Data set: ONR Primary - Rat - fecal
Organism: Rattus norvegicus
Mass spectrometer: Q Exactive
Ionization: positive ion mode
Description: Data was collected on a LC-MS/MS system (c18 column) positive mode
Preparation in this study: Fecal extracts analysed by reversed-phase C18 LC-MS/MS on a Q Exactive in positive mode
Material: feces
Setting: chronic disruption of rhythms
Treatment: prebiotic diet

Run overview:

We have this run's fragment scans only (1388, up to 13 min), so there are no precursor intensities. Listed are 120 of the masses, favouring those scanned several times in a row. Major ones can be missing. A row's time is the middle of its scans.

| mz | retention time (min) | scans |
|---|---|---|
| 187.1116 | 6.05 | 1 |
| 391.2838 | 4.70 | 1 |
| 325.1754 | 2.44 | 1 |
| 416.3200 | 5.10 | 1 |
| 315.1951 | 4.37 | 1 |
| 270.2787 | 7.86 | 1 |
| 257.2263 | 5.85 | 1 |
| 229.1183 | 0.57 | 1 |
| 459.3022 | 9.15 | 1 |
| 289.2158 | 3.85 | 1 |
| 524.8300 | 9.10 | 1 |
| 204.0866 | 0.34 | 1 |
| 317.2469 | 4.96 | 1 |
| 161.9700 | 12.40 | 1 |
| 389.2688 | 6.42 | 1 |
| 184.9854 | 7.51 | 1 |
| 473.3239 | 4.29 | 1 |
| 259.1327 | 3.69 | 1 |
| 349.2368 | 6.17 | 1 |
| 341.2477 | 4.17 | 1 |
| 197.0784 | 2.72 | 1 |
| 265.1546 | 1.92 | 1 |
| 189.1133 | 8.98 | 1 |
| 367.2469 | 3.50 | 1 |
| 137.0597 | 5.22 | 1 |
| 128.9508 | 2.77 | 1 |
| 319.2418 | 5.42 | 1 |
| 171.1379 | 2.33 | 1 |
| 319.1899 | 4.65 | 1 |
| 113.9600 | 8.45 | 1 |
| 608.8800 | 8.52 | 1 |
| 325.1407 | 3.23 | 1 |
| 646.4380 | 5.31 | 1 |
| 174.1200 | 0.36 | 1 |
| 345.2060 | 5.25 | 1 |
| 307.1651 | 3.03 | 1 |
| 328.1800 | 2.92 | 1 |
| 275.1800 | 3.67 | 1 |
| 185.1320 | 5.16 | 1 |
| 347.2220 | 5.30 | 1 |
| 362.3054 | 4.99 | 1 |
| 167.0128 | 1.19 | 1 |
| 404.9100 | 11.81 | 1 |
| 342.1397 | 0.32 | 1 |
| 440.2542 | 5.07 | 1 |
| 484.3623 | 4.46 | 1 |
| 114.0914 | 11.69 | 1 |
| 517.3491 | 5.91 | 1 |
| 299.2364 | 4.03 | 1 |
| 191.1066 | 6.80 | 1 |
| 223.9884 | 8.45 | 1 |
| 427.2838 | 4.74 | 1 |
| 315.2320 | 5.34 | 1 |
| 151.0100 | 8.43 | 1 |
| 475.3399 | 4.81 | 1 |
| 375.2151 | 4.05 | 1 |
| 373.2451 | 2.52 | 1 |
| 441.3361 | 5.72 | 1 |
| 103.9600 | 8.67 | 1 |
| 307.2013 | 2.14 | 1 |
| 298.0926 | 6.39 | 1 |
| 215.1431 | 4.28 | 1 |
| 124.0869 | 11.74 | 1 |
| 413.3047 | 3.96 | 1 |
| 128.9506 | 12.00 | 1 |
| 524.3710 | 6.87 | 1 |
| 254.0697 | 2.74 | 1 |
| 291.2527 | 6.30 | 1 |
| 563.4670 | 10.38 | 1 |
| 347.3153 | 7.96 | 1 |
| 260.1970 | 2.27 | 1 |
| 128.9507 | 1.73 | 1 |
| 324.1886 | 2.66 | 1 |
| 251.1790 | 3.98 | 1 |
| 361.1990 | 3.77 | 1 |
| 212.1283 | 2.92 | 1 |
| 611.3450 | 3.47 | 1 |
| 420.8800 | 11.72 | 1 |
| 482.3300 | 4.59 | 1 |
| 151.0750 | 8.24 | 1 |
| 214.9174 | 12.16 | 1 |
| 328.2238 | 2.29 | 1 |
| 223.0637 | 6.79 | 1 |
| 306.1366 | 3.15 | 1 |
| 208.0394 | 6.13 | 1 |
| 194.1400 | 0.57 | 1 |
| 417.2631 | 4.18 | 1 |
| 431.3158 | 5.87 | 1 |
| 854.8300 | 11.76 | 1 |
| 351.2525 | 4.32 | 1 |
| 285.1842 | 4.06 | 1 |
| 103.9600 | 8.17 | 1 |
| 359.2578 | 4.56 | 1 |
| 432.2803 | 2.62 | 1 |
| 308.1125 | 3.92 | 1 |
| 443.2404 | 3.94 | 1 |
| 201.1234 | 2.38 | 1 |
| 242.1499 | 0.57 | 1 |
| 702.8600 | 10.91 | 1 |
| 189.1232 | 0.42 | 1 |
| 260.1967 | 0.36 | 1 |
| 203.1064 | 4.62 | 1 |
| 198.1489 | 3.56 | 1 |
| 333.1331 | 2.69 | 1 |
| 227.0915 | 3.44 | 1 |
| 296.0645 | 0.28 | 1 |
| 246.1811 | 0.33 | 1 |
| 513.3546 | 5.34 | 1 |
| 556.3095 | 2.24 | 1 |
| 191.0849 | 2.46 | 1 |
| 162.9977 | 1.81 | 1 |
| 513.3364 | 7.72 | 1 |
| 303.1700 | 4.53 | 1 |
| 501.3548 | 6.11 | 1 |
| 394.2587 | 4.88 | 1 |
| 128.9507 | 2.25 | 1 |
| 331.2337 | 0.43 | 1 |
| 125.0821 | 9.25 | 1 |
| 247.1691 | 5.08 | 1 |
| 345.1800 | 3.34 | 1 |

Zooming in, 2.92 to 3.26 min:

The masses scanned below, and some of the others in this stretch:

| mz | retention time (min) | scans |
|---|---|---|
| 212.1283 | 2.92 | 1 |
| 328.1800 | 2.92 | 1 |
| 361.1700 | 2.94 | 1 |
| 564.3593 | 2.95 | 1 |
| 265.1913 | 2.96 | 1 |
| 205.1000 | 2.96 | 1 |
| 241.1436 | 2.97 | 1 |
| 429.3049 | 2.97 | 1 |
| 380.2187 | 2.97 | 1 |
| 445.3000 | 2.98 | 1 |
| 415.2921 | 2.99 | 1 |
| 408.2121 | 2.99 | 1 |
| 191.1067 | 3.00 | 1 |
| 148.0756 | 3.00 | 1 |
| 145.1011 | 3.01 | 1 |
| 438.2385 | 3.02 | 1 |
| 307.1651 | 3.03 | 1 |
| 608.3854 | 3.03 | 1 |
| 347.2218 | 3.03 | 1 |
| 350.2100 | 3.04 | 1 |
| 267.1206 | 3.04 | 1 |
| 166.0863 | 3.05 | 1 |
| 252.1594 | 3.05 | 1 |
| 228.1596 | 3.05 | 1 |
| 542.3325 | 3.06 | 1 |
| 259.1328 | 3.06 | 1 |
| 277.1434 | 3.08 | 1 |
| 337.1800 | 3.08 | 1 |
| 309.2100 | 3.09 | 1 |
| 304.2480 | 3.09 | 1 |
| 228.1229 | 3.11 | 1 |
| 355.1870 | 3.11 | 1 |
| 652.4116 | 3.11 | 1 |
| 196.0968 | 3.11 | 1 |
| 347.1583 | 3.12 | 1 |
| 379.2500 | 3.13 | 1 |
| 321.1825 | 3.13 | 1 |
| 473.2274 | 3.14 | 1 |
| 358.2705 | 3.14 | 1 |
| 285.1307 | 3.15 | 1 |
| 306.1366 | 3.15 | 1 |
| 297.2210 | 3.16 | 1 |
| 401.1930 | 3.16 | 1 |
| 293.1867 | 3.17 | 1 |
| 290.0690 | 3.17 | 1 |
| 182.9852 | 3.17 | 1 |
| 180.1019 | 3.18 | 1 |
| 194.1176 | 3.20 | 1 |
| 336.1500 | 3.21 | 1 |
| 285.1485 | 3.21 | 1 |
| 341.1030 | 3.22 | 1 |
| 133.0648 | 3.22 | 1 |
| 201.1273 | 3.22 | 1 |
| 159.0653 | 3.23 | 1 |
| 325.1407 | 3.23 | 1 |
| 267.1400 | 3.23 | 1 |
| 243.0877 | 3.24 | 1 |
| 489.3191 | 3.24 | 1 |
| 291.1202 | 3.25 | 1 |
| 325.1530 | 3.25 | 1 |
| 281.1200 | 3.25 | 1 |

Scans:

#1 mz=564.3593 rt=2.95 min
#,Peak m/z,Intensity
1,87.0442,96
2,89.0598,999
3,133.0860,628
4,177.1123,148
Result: Level 2: dodecaethylene glycol | C24H50O13 | [M+NH4]+ | OCCOCCOCCOCCOCCOCCOCCOCCOCCOCCOCCOCCO.
Fragment ions:
  87.0442 C4H7O2+
  89.0598 C4H9O2+ from *CCOCCO
  133.0860 C6H13O3+ from *CCOCCOCCO
  177.1123 C8H17O4+ from *CCOCCOCCOCCO

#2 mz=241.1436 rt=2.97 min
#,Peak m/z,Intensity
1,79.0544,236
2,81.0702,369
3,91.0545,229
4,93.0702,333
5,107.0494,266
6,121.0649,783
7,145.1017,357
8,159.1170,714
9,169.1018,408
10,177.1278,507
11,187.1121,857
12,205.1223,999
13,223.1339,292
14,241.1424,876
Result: Ion C13H21O4+, likely [M+H]+ of C13H20O4; structure open.
Fragment ions:
  79.0544 C6H7+
  81.0702 C6H9+
  91.0545 C7H7+
  93.0702 C7H9+
  107.0494 C7H7O+
  121.0649 C8H9O+
  145.1017 C11H13+
  159.1170 C12H15+
  169.1018 C13H13+
  177.1278 C12H17O+ (loss of CH2O2 + H2O)
  187.1121 C13H15O+ (loss of 3 H2O)
  205.1223 C13H17O2+ (loss of 2 H2O)
  223.1339 C13H19O3+ (loss of H2O)
  241.1424 C13H21O4+ (precursor)

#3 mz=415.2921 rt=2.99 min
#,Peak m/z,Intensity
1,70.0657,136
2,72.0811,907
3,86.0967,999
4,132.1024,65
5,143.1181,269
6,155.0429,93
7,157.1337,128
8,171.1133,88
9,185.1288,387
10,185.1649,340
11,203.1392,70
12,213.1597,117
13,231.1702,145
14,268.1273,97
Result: Ion C20H39N4O5+, likely [M+H]+ of C20H38N4O5; structure open.
Fragment ions:
  70.0657 C4H8N+
  72.0811 C4H10N+
  86.0967 C5H12N+
  132.1024 C6H14NO2+
  143.1181 C7H15N2O+
  157.1337 C8H17N2O+
  171.1133 C8H15N2O2+
  185.1288 C9H17N2O2+
  185.1649 C10H21N2O+
  203.1392 C9H19N2O3+
  213.1597 C11H21N2O2+
  231.1702 C11H23N2O3+

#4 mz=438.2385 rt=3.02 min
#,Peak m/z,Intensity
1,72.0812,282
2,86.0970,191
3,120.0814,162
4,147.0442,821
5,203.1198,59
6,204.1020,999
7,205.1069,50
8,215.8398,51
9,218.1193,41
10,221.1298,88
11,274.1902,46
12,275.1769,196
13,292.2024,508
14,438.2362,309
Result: C25H31N3O4, [M+H]+: Dicoumaroyl Spermidine or an isomer (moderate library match). O=C(C=Cc1ccc(O)cc1)NCCCCNCCCNC(=O)C=Cc1ccc(O)cc1.
Fragment ions:
  72.0812 C4H10N+
  147.0442 C9H7O2+
  204.1020 C12H14NO2+
  275.1769 C16H23N2O2+
  292.2024 C16H26N3O2+
  438.2362 C25H32N3O4+ (precursor)

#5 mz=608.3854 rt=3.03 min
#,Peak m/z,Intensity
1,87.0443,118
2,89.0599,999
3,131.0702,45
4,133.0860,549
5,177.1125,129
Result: Level 3: C26H54O14 | [M+NH4]+ | HO-PEG13-OH or isomer | OCCOCCOCCOCCOCCOCCOCCOCCOCCOCCOCCOCCOCCO.
Fragment ions:
  87.0443 C4H7O2+
  89.0599 C4H9O2+
  133.0860 C6H13O3+
  177.1125 C8H17O4+

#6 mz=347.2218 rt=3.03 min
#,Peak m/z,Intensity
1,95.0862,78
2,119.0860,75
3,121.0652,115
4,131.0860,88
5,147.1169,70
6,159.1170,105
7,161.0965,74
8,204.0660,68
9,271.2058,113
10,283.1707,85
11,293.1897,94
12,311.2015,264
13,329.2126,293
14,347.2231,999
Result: Level 4: C21H30O4 | [M+H]+.
Fragment ions:
  95.0862 C7H11+
  119.0860 C9H11+
  121.0652 C8H9O+
  131.0860 C10H11+
  147.1169 C11H15+
  159.1170 C12H15+
  161.0965 C11H13O+
  271.2058 C19H27O+ (loss of C2H4O3)
  283.1707 C19H23O2+
  293.1897 C21H25O+ (loss of 3 H2O)
  311.2015 C21H27O2+ (loss of 2 H2O)
  329.2126 C21H29O3+ (loss of H2O)
  347.2231 C21H31O4+ (precursor)

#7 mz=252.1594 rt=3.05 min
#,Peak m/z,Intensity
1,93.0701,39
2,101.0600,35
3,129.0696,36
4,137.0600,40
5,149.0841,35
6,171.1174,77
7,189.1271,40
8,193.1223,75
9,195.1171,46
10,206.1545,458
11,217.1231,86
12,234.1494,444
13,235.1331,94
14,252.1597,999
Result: The ion is C14H22NO3+.
Fragment ions:
  93.0701 C7H9+
  101.0600 C5H9O2+
  129.0696 C10H9+
  137.0600 C8H9O2+
  171.1174 C13H15+
  189.1271 C13H17O+ (loss of CH5NO2)
  193.1223 C12H17O2+ (loss of C2H5NO)
  206.1545 C13H20NO+ (loss of CH2O2)
  217.1231 C14H17O2+ (loss of H2O + NH3)
  234.1494 C14H20NO2+ (loss of H2O)
  235.1331 C14H19O3+ (loss of NH3)
  252.1597 C14H22NO3+ (precursor)

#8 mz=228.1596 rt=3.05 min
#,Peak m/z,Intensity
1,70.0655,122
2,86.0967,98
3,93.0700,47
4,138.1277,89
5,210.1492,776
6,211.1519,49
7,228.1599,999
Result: The ion is C12H22NO3+.
Fragment ions:
  70.0655 C4H8N+
  86.0967 C5H12N+
  93.0700 C7H9+
  138.1277 C9H16N+ (loss of C3H6O3)
  210.1492 C12H20NO2+ (loss of H2O)
  228.1599 C12H22NO3+ (precursor)

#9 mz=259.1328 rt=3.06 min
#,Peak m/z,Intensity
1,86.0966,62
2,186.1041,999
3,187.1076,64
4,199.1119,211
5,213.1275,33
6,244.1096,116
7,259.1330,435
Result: The ion is C16H19O3+.
Fragment ions:
  186.1041 C13H14O+•
  199.1119 C14H15O+ (loss of C2H4O2)
  244.1096 C15H16O3+•
  259.1330 C16H19O3+ (precursor)

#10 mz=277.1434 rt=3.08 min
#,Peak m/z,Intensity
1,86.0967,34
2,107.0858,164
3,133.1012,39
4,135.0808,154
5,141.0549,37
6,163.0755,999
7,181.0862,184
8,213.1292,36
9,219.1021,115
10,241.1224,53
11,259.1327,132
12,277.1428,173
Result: The ion is C16H21O4+.
Fragment ions:
  107.0858 C8H11+
  135.0808 C9H11O+
  163.0755 C10H11O2+
  181.0862 C10H13O3+ (loss of C6H8O)
  219.1021 C13H15O3+ (loss of C3H6O)
  241.1224 C16H17O2+ (loss of 2 H2O)
  259.1327 C16H19O3+ (loss of H2O)
  277.1428 C16H21O4+ (precursor)

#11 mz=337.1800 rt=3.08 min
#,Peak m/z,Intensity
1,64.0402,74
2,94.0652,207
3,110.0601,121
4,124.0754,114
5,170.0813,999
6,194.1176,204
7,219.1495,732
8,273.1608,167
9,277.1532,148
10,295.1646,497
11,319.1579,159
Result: Small ions: 110.0601 C6H8NO+, 94.0652 C6H8N+. No formula scored well. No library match.

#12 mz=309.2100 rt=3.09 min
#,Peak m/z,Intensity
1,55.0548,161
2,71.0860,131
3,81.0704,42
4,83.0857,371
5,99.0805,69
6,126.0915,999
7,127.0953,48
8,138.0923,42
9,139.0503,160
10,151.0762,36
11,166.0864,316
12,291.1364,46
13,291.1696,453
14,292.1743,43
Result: Small ions: 99.0805 C6H11O+, 83.0857 C6H11+, 71.0860 C5H11+, 55.0548 C4H7+. No formula scored well. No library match.

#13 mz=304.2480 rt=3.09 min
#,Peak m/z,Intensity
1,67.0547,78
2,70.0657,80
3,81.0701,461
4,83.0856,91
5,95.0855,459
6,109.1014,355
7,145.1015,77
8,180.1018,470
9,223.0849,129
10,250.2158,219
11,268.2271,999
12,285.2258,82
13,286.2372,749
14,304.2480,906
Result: Ion C16H34NO4+, likely [M+H]+ of C16H33NO4; structure open.
Fragment ions:
  67.0547 C5H7+
  70.0657 C4H8N+
  81.0701 C6H9+
  83.0856 C6H11+
  95.0855 C7H11+
  109.1014 C8H13+
  145.1015 C11H13+
  250.2158 C16H28NO+ (loss of 3 H2O)
  268.2271 C16H30NO2+ (loss of 2 H2O)
  286.2372 C16H32NO3+ (loss of H2O)
  304.2480 C16H34NO4+ (precursor)

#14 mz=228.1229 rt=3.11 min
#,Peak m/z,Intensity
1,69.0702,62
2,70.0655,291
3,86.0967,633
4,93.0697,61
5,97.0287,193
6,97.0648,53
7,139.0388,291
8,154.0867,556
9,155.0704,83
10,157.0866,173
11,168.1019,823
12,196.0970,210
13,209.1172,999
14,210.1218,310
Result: The ion is C11H18NO4+.
Fragment ions:
  69.0702 C5H9+
  70.0655 C4H8N+
  86.0967 C5H12N+
  93.0697 C7H9+
  97.0287 C5H5O2+
  97.0648 C6H9O+
  139.0388 C7H7O3+ (loss of C4H11NO)
  154.0867 C8H12NO2+ (loss of C3H6O2)
  155.0704 C8H11O3+ (loss of C3H7NO)
  157.0866 C8H13O3+ (loss of C3H5NO)
  168.1019 C9H14NO2+ (loss of C2H4O2)
  196.0970 C10H14NO3+ (loss of CH4O)

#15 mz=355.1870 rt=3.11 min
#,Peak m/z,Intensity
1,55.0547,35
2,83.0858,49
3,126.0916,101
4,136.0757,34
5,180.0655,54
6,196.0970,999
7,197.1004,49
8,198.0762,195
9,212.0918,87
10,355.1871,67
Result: Small ions: 126.0916 C7H12NO+. Tentative formulas, best first: C17H27N2O6+, score 0.42. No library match.

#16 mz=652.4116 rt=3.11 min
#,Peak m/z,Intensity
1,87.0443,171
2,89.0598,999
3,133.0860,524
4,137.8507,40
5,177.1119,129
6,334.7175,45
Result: [M+NH4]+ of C28H58O15, probably HO-PEG14-OH, OCCOCCOCCOCCOCCOCCOCCOCCOCCOCCOCCOCCOCCOCCO.
Chance of each structure for C28H58O15 [M+NH4]+:
  HO-PEG14-OH, OCCOCCOCCOCCOCCOCCOCCOCCOCCOCCOCCOCCOCCOCCO, p=86%
  not listed, p=14%
Fragment ions:
  87.0443 C4H7O2+
  89.0598 C4H9O2+ from *CCOCCO
  133.0860 C6H13O3+ from *CCOCCOCCO
  177.1119 C8H17O4+ from *CCOCCOCCOCCO

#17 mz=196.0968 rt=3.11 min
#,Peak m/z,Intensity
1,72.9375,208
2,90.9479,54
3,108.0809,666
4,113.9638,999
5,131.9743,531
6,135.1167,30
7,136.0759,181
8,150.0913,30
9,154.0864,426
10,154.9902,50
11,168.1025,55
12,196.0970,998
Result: Ion formula probably C10H14NO3+.

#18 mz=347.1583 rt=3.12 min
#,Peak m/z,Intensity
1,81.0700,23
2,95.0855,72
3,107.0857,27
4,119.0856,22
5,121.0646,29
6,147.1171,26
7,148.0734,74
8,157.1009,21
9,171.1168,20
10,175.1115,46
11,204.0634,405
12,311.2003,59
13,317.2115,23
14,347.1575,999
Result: Ion formula probably C16H24N2NaO5+. A better scan would help confirm this.
Fragment ions:
  81.0700 C6H9+
  95.0855 C7H11+
  107.0857 C8H11+
  119.0856 C9H11+
  121.0646 C8H9O+
  147.1171 C11H15+
  148.0734 C7H11NNaO+
  157.1009 C12H13+
  171.1168 C13H15+
  175.1115 C12H15O+
  204.0634 C9H11NNaO3+
  347.1575 C16H24N2NaO5+ (precursor)

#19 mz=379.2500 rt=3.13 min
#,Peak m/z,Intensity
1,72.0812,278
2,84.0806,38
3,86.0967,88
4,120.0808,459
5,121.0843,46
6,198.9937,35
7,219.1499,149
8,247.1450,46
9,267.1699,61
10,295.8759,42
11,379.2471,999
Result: Small ions: 120.0808 C8H10N+, 86.0967 C5H12N+, 84.0806 C5H10N+, 72.0812 C4H10N+. No formula scored well. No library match.

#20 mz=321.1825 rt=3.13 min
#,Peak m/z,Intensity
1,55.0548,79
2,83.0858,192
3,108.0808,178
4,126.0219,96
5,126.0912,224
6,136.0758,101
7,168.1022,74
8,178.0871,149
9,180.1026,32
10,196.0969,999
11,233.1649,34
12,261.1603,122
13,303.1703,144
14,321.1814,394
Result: Ion formula probably C17H25N2O4+.
Fragment ions:
  55.0548 C4H7+
  83.0858 C6H11+
  108.0808 C7H10N+
  126.0912 C7H12NO+
  136.0758 C8H10NO+
  168.1022 C9H14NO2+
  178.0871 C10H12NO2+
  196.0969 C10H14NO3+
  261.1603 C15H21N2O2+ (loss of C2H4O2)
  303.1703 C17H23N2O3+ (loss of H2O)
  321.1814 C17H25N2O4+ (precursor)

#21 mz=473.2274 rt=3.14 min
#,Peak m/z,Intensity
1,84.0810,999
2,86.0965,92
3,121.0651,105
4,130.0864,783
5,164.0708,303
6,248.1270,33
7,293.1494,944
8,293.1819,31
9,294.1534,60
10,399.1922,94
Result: Tentative formulas, best first: C25H33N2O7+, score 0.58. Assuming C25H33N2O7+: assigned product ions: 399.1922 C22H27N2O5+, 293.1494 C15H21N2O4+, 164.0708 C9H10NO2+, 130.0864 C6H12NO2+, 121.0651 C8H9O+, 86.0965 C5H12N+, 84.0810 C5H10N+. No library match.

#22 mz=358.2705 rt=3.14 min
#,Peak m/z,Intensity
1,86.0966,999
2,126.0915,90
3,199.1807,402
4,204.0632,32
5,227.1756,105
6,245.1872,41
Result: Ion C18H36N3O4+, likely [M+H]+ of C18H35N3O4; structure open.
Chance of each structure for C18H35N3O4 [M+H]+:
  Leu-leu-leu, CC(C)CC(N)C(=O)NC(CC(C)C)C(=O)NC(CC(C)C)C(=O)O, p=15%
  Ile-Ile-Ile, CCC(C)C(N)C(=O)NC(C(=O)NC(C(=O)O)C(C)CC)C(C)CC, p=4%
  not listed, p=81%
Fragment ions:
  86.0966 C5H12N+
  126.0915 C7H12NO+
  199.1807 C11H23N2O+
  227.1756 C12H23N2O2+
  245.1872 C12H25N2O3+

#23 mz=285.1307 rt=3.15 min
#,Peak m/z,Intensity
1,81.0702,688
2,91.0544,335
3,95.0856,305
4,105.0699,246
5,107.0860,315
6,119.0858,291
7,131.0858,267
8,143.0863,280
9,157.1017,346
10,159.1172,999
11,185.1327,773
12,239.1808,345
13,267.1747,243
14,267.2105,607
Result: Small ions: 159.1172 C12H15+, 157.1017 C12H13+, 143.0863 C11H11+, 131.0858 C10H11+, 119.0858 C9H11+, 107.0860 C8H11+, 105.0699 C8H9+, 95.0856 C7H11+, 91.0544 C7H7+, 81.0702 C6H9+. Tentative formulas, best first: C18H21OS+, score 0.22. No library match.

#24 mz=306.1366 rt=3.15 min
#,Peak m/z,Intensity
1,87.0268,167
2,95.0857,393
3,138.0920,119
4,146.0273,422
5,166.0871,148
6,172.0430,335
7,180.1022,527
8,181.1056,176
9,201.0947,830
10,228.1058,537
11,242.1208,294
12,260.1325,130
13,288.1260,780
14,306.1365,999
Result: Ion C13H24NO5S+, likely [M+H]+ of C13H23NO5S; structure open. Likely class: Carboxylic acids and derivatives.
Fragment ions:
  87.0268 C4H7S+
  95.0857 C7H11+
  138.0920 C8H12NO+
  146.0273 C5H8NO2S+
  166.0871 C9H12NO2+
  172.0430 C7H10NO2S+
  180.1022 C10H14NO2+
  201.0947 C10H17O2S+
  228.1058 C11H18NO2S+ (loss of C2H6O3)
  242.1208 C12H20NO2S+ (loss of CH2O2 + H2O)
  260.1325 C12H22NO3S+ (loss of CH2O2)
  288.1260 C13H22NO4S+ (loss of H2O)
  306.1365 C13H24NO5S+ (precursor)

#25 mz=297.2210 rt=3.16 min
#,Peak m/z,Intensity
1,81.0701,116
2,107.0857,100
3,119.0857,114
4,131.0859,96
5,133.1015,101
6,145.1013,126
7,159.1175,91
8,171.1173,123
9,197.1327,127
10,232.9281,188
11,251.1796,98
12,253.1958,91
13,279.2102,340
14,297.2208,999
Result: The ion is C21H29O+. This ion alone may not settle the call.
Fragment ions:
  81.0701 C6H9+
  107.0857 C8H11+
  119.0857 C9H11+
  131.0859 C10H11+
  133.1015 C10H13+
  145.1013 C11H13+
  159.1175 C12H15+
  171.1173 C13H15+
  197.1327 C15H17+
  251.1796 C19H23+ (loss of C2H6O)
  253.1958 C19H25+ (loss of C2H4O)
  279.2102 C21H27+ (loss of H2O)
  297.2208 C21H29O+ (precursor)

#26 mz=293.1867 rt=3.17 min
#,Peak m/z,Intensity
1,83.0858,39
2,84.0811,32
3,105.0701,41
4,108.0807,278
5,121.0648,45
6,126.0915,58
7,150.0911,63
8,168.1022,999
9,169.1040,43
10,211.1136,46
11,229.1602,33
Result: The ion is C16H25N2O3+.
Fragment ions:
  105.0701 C8H9+
  108.0807 C7H10N+
  121.0648 C8H9O+
  126.0915 C7H12NO+
  150.0911 C9H12NO+
  168.1022 C9H14NO2+

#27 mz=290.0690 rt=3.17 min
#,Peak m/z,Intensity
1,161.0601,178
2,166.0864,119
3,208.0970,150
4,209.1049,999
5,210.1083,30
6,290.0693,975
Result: Tentative formulas, best first: C11H16NO6S+, score 0.77. The first would be C11H15NO6S as [M+H]+. Assuming C11H16NO6S+: fragment formulas: 208.0970 C11H14NO3+, 166.0864 C9H12NO2+, 161.0601 C10H9O2+. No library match.

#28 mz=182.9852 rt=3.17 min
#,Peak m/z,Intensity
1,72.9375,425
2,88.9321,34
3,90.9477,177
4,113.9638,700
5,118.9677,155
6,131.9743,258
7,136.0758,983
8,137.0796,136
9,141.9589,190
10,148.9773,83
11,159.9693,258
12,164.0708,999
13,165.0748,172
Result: Reads as iron adduct ion (FeC5H7N2O2+). A better scan would help confirm this.

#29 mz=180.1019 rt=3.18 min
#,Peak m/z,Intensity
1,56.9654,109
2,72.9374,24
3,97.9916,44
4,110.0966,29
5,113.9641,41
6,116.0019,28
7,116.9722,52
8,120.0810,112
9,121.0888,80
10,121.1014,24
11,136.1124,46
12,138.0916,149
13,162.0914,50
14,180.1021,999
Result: The ion is C10H14NO2+.
Fragment ions:
  110.0966 C7H12N+ (loss of C3H2O2)
  120.0810 C8H10N+ (loss of C2H4O2)
  121.0888 C8H11N+•
  121.1014 C9H13+ (loss of CHNO2)
  136.1124 C9H14N+ (loss of CO2)
  138.0916 C8H12NO+ (loss of C2H2O)
  162.0914 C10H12NO+ (loss of H2O)
  180.1021 C10H14NO2+ (precursor)

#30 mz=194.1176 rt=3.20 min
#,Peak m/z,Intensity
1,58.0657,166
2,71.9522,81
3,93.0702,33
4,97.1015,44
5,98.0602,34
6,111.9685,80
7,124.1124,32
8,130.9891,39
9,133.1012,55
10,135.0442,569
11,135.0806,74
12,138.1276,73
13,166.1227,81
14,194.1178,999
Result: Ion C11H16NO2+, likely [M]+ of C11H16NO2; structure open. A better scan would help confirm this.
Chance of each structure for C11H16NO2 [M]+:
  (4-carboxyphenyl)methyl-trimethylazanium, C[N+](C)(C)Cc1ccc(C(=O)O)cc1, p=41%
  not listed, p=59%
Fragment ions:
  58.0657 C3H8N+
  93.0702 C7H9+
  97.1015 C7H13+ (loss of C4H3NO2)
  98.0602 C5H8NO+ (loss of C6H8O)
  124.1124 C8H14N+ (loss of C3H2O2)
  133.1012 C10H13+ (loss of CH3NO2)
  135.0442 C8H7O2+ (loss of C3H9N)
  135.0806 C9H11O+ (loss of C2H5NO)
  138.1276 C9H16N+ (loss of C2O2)
  166.1227 C10H16NO+ (loss of CO)
  194.1178 C11H16NO2+ (precursor)

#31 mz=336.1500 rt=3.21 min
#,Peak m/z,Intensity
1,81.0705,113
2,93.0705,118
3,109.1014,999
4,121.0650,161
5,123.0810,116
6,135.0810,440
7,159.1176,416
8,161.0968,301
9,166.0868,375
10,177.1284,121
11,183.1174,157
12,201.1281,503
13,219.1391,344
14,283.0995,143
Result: Small ions: 159.1176 C12H15+, 135.0810 C9H11O+, 123.0810 C8H11O+, 121.0650 C8H9O+, 109.1014 C8H13+, 93.0705 C7H9+, 81.0705 C6H9+. No formula scored well. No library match.

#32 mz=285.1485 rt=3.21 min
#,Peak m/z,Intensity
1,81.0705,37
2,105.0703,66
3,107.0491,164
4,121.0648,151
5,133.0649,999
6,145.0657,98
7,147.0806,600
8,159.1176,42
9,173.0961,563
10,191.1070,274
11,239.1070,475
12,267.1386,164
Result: The ion is C18H21O3+.
Fragment ions:
  105.0703 C8H9+
  107.0491 C7H7O+
  121.0648 C8H9O+
  133.0649 C9H9O+
  145.0657 C10H9O+
  147.0806 C10H11O+
  159.1176 C12H15+
  173.0961 C12H13O+
  191.1070 C12H15O2+ (loss of C6H6O)
  239.1070 C16H15O2+ (loss of C2H6O)
  267.1386 C18H19O2+ (loss of H2O)

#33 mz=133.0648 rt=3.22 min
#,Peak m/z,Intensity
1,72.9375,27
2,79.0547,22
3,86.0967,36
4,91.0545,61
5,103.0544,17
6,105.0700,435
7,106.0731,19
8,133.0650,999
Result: The ion is C9H9O+.
Fragment ions:
  79.0547 C6H7+ (loss of C3H2O)
  91.0545 C7H7+ (loss of C2H2O)
  103.0544 C8H7+ (loss of CH2O)
  105.0700 C8H9+ (loss of CO)
  133.0650 C9H9O+ (precursor)

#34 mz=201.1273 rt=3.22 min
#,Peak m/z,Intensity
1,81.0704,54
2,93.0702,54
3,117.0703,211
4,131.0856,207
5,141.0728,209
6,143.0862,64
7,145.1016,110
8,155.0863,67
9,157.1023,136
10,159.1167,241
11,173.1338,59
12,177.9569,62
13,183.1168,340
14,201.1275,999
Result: Precursor loses H2O to 183.1168, CO to 173.1338, C2H2O to 159.1167, C2H6O to 155.0863. Small ions: 159.1167 C12H15+, 155.0863 C12H11+, 145.1016 C11H13+, 143.0862 C11H11+, 131.0856 C10H11+, 117.0703 C9H9+, 93.0702 C7H9+, 81.0704 C6H9+. No formula scored well. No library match.

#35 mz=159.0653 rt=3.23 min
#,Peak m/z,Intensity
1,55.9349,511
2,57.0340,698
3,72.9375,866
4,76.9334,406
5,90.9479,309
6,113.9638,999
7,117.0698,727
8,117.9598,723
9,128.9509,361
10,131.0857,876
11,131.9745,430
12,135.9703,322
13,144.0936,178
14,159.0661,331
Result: Ion formula probably C7H11O4+. A better scan would help confirm this. Much of the strong signal is not assigned to this ion.

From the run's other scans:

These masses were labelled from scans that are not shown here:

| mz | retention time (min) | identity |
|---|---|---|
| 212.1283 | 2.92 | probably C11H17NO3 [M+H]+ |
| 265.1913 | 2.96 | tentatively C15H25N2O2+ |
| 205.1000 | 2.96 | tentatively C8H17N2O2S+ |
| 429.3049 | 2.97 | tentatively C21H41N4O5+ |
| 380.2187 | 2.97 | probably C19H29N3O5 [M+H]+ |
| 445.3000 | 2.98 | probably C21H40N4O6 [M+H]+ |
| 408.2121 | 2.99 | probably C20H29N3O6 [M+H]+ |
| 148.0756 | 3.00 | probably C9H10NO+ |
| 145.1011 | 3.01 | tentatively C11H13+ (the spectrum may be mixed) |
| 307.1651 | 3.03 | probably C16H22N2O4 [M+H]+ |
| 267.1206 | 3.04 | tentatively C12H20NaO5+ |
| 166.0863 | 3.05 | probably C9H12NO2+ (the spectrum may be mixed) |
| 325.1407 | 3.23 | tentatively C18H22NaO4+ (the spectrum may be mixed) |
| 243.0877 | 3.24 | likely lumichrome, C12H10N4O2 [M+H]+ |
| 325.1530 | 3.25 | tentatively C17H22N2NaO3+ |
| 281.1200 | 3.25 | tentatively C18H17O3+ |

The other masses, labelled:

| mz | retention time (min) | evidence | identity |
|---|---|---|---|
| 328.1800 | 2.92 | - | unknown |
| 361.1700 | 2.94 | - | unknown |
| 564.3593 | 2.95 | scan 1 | putatively dodecaethylene glycol, C24H50O13 [M+NH4]+, usually a lab contaminant |
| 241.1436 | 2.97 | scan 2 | probably C13H20O4 [M+H]+ |
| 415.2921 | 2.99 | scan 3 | probably C20H38N4O5 [M+H]+ |
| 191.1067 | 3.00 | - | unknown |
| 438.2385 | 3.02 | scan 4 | tentatively Dicoumaroyl Spermidine or an isomer, C25H31N3O4 [M+H]+ |
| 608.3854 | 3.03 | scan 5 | tentatively HO-PEG13-OH or an isomer, C26H54O14 [M+NH4]+, usually a lab contaminant |
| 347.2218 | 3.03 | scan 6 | probably C21H30O4 [M+H]+ |
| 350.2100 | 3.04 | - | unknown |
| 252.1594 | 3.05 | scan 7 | C14H22NO3+ |
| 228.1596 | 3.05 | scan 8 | C12H22NO3+ |
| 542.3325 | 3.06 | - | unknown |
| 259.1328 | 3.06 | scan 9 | C16H19O3+ |
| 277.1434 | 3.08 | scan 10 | C16H21O4+ |
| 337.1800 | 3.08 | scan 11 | unknown |
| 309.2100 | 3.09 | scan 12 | unknown |
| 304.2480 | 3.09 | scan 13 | probably C16H33NO4 [M+H]+ |
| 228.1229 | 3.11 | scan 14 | C11H18NO4+ |
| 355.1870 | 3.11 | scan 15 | unknown |
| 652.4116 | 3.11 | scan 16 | likely HO-PEG14-OH, C28H58O15 [M+NH4]+, usually a lab contaminant |
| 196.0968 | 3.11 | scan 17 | tentatively C10H14NO3+ |
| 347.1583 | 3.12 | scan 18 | tentatively C16H24N2NaO5+ |
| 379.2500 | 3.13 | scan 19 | unknown |
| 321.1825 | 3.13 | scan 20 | tentatively C17H25N2O4+ |
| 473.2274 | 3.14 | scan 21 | unknown |
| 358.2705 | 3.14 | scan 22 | probably C18H35N3O4 [M+H]+ |
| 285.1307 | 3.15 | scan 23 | unknown |
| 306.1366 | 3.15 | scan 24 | probably C13H23NO5S [M+H]+ |
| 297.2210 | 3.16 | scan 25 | probably C21H29O+ |
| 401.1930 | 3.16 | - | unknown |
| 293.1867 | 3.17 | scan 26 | C16H25N2O3+ |
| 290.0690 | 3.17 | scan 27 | unknown |
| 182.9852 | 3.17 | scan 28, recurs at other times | probably an iron adduct ion (perhaps background, or a peak's tail) |
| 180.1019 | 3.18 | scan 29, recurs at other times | C10H14NO2+ (perhaps background, or a peak's tail) |
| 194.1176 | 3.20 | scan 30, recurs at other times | probably C11H16NO2 [M]+ (perhaps background, or a peak's tail) |
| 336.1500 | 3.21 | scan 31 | unknown |
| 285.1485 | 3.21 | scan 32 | C18H21O3+ |
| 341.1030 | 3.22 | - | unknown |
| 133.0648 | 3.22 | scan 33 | C9H9O+ |
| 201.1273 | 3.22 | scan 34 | unknown |
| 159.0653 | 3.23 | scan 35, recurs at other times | tentatively C7H11O4+ (the spectrum may be mixed) (perhaps background, or a peak's tail) |
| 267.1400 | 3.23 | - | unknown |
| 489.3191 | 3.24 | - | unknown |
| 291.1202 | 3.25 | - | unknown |